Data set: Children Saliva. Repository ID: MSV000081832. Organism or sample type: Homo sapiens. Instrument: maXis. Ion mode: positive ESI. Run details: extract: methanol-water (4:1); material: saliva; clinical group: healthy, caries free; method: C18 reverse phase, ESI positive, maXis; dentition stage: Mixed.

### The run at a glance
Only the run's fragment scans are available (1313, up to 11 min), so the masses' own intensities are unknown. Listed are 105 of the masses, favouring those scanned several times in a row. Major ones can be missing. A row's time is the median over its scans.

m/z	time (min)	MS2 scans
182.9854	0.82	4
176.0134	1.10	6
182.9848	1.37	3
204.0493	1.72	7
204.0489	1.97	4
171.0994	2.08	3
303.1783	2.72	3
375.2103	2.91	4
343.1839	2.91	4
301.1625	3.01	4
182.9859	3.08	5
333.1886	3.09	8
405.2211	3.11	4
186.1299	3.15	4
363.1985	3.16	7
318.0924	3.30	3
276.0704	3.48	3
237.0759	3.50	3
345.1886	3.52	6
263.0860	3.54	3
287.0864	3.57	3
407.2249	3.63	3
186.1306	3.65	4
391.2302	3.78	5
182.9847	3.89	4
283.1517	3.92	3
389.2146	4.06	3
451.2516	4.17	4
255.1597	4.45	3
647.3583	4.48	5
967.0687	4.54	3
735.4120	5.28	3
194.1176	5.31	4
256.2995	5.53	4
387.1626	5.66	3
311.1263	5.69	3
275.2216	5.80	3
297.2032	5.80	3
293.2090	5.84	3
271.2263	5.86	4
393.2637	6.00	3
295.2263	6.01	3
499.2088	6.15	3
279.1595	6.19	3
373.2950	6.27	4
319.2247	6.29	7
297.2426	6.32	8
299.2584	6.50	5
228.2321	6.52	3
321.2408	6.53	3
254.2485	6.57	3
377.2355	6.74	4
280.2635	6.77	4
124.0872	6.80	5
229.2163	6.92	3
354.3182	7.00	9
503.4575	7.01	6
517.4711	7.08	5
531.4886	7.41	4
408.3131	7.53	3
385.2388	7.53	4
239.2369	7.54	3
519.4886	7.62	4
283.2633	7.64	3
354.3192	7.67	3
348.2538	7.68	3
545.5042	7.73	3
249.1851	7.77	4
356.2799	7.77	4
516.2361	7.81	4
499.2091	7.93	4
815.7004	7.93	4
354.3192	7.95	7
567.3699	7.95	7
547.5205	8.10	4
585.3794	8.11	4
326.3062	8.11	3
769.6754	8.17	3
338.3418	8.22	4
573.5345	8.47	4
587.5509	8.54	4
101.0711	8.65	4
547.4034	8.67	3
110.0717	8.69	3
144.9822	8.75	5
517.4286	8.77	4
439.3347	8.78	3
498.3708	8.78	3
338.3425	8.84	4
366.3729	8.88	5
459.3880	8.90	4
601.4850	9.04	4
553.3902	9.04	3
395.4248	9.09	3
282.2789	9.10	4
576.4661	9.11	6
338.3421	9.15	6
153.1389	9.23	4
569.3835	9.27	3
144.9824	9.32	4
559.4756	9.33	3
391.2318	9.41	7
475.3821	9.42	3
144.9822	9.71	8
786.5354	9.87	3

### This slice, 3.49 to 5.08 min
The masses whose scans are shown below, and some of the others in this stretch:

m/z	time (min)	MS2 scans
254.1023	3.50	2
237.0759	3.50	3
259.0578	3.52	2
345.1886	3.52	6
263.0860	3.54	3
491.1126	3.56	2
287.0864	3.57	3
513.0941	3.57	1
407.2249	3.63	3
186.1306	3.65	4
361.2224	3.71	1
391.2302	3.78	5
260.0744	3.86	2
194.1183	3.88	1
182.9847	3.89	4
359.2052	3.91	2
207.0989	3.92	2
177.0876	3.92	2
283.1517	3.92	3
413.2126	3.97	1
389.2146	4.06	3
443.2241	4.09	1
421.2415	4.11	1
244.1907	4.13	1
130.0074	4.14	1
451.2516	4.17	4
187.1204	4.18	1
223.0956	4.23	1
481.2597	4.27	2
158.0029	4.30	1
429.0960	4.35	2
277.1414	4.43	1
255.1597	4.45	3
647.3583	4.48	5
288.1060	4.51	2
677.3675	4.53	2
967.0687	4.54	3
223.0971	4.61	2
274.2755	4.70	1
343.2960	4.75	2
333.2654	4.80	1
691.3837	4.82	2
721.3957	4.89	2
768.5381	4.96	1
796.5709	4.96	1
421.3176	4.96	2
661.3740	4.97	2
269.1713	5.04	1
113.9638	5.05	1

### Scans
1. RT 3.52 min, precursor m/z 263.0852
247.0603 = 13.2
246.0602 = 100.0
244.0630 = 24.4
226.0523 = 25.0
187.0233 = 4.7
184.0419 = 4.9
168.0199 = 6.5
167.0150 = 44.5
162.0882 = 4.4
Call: [M+NH4]+ of C10H12FNO3S, probably 4-(2-acetamidoethyl)benzenesulfonyl fluoride, CC(=O)NCCc1ccc(S(=O)(=O)F)cc1.
Peak assignments:
m/z 246.0602 C10H13FNO3S+ (loss of NH3)
m/z 187.0233 C8H8FO2S+ (piece *CCc1ccc(S(=O)(=O)F)cc1)
m/z 184.0419 C8H10NO2S+ (loss of C2H6FNO)
m/z 167.0150 C8H7O2S+
Candidates for C10H12FNO3S [M+NH4]+, with the chance of each:
4-(2-acetamidoethyl)benzenesulfonyl fluoride, CC(=O)NCCc1ccc(S(=O)(=O)F)cc1 74%
something else 26%

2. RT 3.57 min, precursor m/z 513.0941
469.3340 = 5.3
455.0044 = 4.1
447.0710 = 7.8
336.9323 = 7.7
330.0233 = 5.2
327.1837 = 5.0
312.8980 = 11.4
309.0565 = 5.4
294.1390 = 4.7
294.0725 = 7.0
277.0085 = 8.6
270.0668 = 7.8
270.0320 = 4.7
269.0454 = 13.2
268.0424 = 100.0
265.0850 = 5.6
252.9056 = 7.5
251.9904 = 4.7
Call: Elutes with scan 1, and the two masses fit one molecule, C10H12FNO3S, as [M+NH4]+ there and [2M+Na]+ here. [2M+Na]+ of C10H12FNO3S; best candidate, uncertain: 4-(2-acetamidoethyl)benzenesulfonyl fluoride, CC(=O)NCCc1ccc(S(=O)(=O)F)cc1. This ion alone may not settle the call.

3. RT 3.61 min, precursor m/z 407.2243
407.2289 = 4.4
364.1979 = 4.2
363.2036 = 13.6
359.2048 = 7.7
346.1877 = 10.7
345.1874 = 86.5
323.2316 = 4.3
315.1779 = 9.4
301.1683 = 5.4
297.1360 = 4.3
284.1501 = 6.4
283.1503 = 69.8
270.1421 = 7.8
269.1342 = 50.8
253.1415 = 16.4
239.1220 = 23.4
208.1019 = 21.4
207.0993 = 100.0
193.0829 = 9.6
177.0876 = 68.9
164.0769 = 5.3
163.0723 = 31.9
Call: Ion formula probably C15H31N6O7+.
Peak assignments:
m/z 407.2289 C15H31N6O7+ (precursor)
m/z 359.2048 C14H27N6O5+ (loss of CH4O2)
m/z 345.1874 C13H25N6O5+ (loss of C2H6O2)
m/z 315.1779 C12H23N6O4+ (loss of C3H8O3)
m/z 283.1503 C10H23N2O7+ (loss of C5H8N4)
m/z 269.1342 C9H21N2O7+ (loss of C6H10N4)
m/z 207.0993 C8H11N6O+
Candidates for C15H30N6O7 [M+H]+, with the chance of each:
COCOCN(COC)c1nc(N(CO)COC)nc(N(COC)COC)n1 26%
something else 74%

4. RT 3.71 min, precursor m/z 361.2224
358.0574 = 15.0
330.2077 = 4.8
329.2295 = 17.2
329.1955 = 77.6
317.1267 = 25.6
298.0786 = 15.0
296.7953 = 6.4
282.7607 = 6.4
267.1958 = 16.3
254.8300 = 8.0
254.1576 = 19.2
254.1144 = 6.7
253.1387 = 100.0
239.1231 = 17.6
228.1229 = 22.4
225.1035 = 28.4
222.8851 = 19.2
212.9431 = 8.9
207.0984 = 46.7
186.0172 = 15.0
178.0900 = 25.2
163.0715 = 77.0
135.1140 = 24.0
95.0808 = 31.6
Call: Ion formula probably C14H29N6O5+. A better scan would help confirm this.

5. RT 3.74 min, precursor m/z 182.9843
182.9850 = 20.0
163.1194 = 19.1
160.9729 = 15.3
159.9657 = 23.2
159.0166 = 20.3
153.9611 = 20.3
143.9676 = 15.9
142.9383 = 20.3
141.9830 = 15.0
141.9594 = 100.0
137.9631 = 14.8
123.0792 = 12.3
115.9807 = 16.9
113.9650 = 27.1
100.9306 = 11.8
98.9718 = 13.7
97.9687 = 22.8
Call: Likely inorganic or metal-containing ion. A better scan would help confirm this.

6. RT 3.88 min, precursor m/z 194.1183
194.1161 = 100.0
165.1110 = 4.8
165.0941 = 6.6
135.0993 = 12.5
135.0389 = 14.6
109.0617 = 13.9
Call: Ion formula C11H16NO2+; adduct and structure open.

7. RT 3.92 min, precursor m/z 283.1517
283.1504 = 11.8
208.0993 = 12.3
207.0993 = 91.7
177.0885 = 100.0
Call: Ion formula probably C11H19N6O3+. Possibly formed in the source.
Peak assignments:
m/z 283.1504 C11H19N6O3+ (precursor)
m/z 207.0993 C8H11N6O+ (loss of C3H8O2)
m/z 177.0885 C7H9N6+ (loss of C4H10O3)

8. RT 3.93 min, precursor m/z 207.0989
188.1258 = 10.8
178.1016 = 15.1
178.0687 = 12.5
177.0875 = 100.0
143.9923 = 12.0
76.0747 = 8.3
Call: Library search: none. No confident formula. Precursor loses CH2O to 177.0875. Low-mass fragments fit 76.0747 C3H10NO+.

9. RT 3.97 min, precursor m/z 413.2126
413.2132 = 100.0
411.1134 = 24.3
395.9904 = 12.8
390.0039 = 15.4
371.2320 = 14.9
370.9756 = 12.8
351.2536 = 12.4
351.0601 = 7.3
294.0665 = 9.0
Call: Ion formula probably C28H29O3+.

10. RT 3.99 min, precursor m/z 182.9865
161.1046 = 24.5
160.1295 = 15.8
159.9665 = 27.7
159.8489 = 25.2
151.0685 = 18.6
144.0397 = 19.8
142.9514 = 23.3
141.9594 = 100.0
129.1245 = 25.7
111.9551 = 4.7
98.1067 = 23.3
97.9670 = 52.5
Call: Likely inorganic or metal-containing ion. A better scan would help confirm this.

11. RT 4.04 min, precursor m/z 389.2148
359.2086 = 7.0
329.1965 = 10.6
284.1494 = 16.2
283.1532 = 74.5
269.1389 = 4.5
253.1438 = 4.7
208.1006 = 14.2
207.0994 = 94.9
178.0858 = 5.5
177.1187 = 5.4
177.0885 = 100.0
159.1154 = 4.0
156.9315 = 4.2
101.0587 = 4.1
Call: Likely formula C15H28N6O6 ([M+H]+, ion C15H29N6O6+).
Peak assignments:
m/z 283.1532 C13H21N3O4+•
m/z 207.0994 C8H11N6O+
m/z 178.0858 C10H12NO2+
m/z 177.0885 C7H9N6+
Candidates for C15H28N6O6 [M+H]+, with the chance of each:
COCN(COC)c1nc(N(COC)COC)nc(N2COC(C)OC2)n1 9%
COCN(CC=O)c1nc(N(COC)COC)nc(N(COC)COC)n1 6%
something else 85%

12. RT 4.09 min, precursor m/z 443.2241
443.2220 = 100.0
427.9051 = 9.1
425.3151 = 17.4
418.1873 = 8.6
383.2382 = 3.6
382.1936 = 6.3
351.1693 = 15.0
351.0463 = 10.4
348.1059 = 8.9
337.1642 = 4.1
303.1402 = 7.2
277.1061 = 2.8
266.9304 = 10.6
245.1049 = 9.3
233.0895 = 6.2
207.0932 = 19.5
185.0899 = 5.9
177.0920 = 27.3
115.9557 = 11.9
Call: Ion formula probably C16H32N6NaO7+. A better scan would help confirm this.

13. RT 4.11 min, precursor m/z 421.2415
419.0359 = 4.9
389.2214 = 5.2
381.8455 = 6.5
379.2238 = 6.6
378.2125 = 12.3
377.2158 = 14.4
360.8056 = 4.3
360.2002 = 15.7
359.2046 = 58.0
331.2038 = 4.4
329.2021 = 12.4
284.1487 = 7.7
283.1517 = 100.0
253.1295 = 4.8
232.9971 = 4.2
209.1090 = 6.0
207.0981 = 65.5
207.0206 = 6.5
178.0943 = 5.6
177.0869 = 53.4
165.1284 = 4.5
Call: [M+H]+ of C16H32N6O7, probably COCOCN(COC)c1nc(N(COC)COC)nc(N(COC)COC)n1. Class: Organonitrogen compounds.
Peak assignments:
m/z 377.2158 C14H29N6O6+ (loss of C2H4O)
m/z 360.2002 C15H28N4O6+•
m/z 359.2046 C14H27N6O5+ (piece *CN(COC)c1nc(N(COC)COC)nc(N(COC)COC)n1)
m/z 329.2021 C11H29N4O7+ (loss of C5H4N2)
m/z 253.1295 C10H21O7+ (loss of C6H12N6)
m/z 165.1284 C11H17O+
Candidates for C16H32N6O7 [M+H]+, with the chance of each:
COCOCN(COC)c1nc(N(COC)COC)nc(N(COC)COC)n1 71%
something else 29%

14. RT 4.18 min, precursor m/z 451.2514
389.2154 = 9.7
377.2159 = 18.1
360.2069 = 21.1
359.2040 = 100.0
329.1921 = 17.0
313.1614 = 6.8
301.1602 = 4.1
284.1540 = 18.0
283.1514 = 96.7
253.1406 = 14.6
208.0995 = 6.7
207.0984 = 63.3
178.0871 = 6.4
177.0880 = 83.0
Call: Ion formula probably C17H35N6O8+.
Peak assignments:
m/z 389.2154 C15H29N6O6+ (loss of C2H6O2)
m/z 377.2159 C14H29N6O6+ (loss of C3H6O2)
m/z 359.2040 C14H27N6O5+ (loss of C3H8O3)
m/z 313.1614 C11H25N2O8+ (loss of C6H10N4)
m/z 283.1514 C10H23N2O7+ (loss of C7H12N4O)
m/z 253.1406 C9H21N2O6+ (loss of C8H14N4O2)
m/z 178.0871 C10H12NO2+
Candidates for C17H34N6O8 [M+H]+, with the chance of each:
COCOCN(COC)c1nc(N(COC)COC)nc(N(COC)COCOC)n1 17%
something else 83%

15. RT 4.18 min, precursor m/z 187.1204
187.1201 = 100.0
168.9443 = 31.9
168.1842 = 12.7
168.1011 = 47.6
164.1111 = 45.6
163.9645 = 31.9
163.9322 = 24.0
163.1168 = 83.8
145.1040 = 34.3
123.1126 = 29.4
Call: Ion formula probably C10H16N2Na+. This ion alone may not settle the call. Some main peaks are unassigned, so the spectrum may be mixed.

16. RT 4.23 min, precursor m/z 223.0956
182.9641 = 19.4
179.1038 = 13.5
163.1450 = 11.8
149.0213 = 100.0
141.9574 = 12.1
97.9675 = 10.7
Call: Ion formula C12H15O4+; adduct and structure open. A better scan would help confirm this. Some main peaks are unassigned, so the spectrum may be mixed.

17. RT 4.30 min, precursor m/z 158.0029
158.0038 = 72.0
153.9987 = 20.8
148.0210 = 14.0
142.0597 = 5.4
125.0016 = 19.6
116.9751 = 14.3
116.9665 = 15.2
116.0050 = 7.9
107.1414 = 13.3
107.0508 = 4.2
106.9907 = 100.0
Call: Likely inorganic or metal-containing ion. A better scan would help confirm this.

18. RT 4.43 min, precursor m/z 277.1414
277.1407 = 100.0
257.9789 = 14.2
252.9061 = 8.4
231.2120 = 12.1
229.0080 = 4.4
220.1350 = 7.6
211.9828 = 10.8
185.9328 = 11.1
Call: Ion formula C14H22NaO4+; adduct and structure open. This ion alone may not settle the call.

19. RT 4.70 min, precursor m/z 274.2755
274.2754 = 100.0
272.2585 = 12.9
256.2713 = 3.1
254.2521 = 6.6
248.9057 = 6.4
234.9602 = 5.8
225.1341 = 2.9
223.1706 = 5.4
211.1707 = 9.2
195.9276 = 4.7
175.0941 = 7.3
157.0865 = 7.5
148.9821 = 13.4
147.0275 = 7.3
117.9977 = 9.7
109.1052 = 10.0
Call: Ion formula probably C16H36NO2+. A better scan would help confirm this.

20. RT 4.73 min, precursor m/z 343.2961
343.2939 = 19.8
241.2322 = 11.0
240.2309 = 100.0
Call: Ion formula C19H39N2O3+; adduct and structure open.
Peak assignments:
m/z 343.2939 C19H39N2O3+ (precursor)
m/z 240.2309 C15H30NO+ (loss of C4H9NO2)

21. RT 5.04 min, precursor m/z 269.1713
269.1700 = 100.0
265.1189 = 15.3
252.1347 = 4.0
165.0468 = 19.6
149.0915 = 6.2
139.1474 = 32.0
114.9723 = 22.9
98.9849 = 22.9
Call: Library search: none. No confident formula. Low-mass fragments fit 149.0915 C5H13N2O3+, 139.1474 C10H19+.

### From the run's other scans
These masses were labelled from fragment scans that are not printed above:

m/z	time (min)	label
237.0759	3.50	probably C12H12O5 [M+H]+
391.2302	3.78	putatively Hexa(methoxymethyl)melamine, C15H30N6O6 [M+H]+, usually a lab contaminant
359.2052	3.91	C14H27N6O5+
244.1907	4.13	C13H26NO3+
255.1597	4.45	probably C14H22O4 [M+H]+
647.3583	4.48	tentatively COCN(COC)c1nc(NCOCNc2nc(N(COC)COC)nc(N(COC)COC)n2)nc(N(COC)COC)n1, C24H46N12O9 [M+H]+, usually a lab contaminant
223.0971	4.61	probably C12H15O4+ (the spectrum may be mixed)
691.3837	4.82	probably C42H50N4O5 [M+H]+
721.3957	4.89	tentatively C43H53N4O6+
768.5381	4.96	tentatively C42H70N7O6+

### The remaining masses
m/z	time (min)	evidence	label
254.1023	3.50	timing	probably [M+NH4]+ of the molecule that gives 237.0759 (C12H12O5)
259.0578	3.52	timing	probably [M+Na]+ of the molecule that gives 237.0759 (C12H12O5)
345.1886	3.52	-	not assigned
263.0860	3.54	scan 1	likely 4-(2-acetamidoethyl)benzenesulfonyl fluoride, C10H12FNO3S [M+NH4]+
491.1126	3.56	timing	probably [2M+H]+ of the molecule that gives 263.0860 (likely 4-(2-acetamidoethyl)benzenesulfonyl fluoride)
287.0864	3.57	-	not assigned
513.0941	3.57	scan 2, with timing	probably [2M+Na]+ of the molecule that gives 263.0860 (likely 4-(2-acetamidoethyl)benzenesulfonyl fluoride)
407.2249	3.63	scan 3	tentatively C15H31N6O7+
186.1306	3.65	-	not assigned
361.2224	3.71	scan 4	tentatively C14H29N6O5+
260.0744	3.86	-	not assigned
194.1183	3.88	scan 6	probably C11H16NO2+
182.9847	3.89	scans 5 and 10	probably an inorganic or metal-containing ion
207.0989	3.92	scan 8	not assigned
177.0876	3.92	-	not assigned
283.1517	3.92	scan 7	tentatively C11H19N6O3+
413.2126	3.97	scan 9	tentatively C28H29O3+
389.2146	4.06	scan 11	probably C15H28N6O6 [M+H]+
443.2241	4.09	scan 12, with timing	probably [M+Na]+ of the molecule that gives 421.2415 (likely COCOCN(COC)c1nc(N(COC)COC)nc(N(COC)COC)n1), usually a lab contaminant
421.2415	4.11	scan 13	likely COCOCN(COC)c1nc(N(COC)COC)nc(N(COC)COC)n1, C16H32N6O7 [M+H]+, usually a lab contaminant
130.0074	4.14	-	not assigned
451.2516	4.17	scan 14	tentatively C17H35N6O8+
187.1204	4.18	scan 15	tentatively C10H16N2Na+ (the spectrum may be mixed)
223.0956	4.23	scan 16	probably C12H15O4+ (the spectrum may be mixed)
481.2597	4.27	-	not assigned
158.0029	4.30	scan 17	probably an inorganic or metal-containing ion
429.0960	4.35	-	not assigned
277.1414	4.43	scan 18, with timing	probably [M+Na]+ of the molecule that gives 255.1597 (C14H22O4)
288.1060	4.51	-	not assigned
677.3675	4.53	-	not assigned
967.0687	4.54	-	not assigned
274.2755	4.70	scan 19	tentatively C16H36NO2+
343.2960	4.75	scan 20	C19H39N2O3+
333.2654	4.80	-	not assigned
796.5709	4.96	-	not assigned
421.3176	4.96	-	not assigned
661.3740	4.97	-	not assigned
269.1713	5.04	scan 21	not assigned
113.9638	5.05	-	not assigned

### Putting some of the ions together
- At 3.50 min, 3 masses probably come from one molecule, C12H12O5: 237.0759 [M+H]+, 259.0578 [M+Na]+ and 254.1023 [M+NH4]+.
- At 3.54 min, 3 masses probably come from one molecule, likely 4-(2-acetamidoethyl)benzenesulfonyl fluoride (C10H12FNO3S): 263.0860 [M+NH4]+, 491.1126 [2M+H]+ and 513.0941 [2M+Na]+.
- At 4.11 min, 2 masses probably come from one molecule, likely COCOCN(COC)c1nc(N(COC)COC)nc(N(COC)COC)n1 (C16H32N6O7), usually a lab contaminant: 421.2415 [M+H]+ and 443.2241 [M+Na]+.
- At 4.45 min, 2 masses probably come from one molecule, C14H22O4: 255.1597 [M+H]+ and 277.1414 [M+Na]+.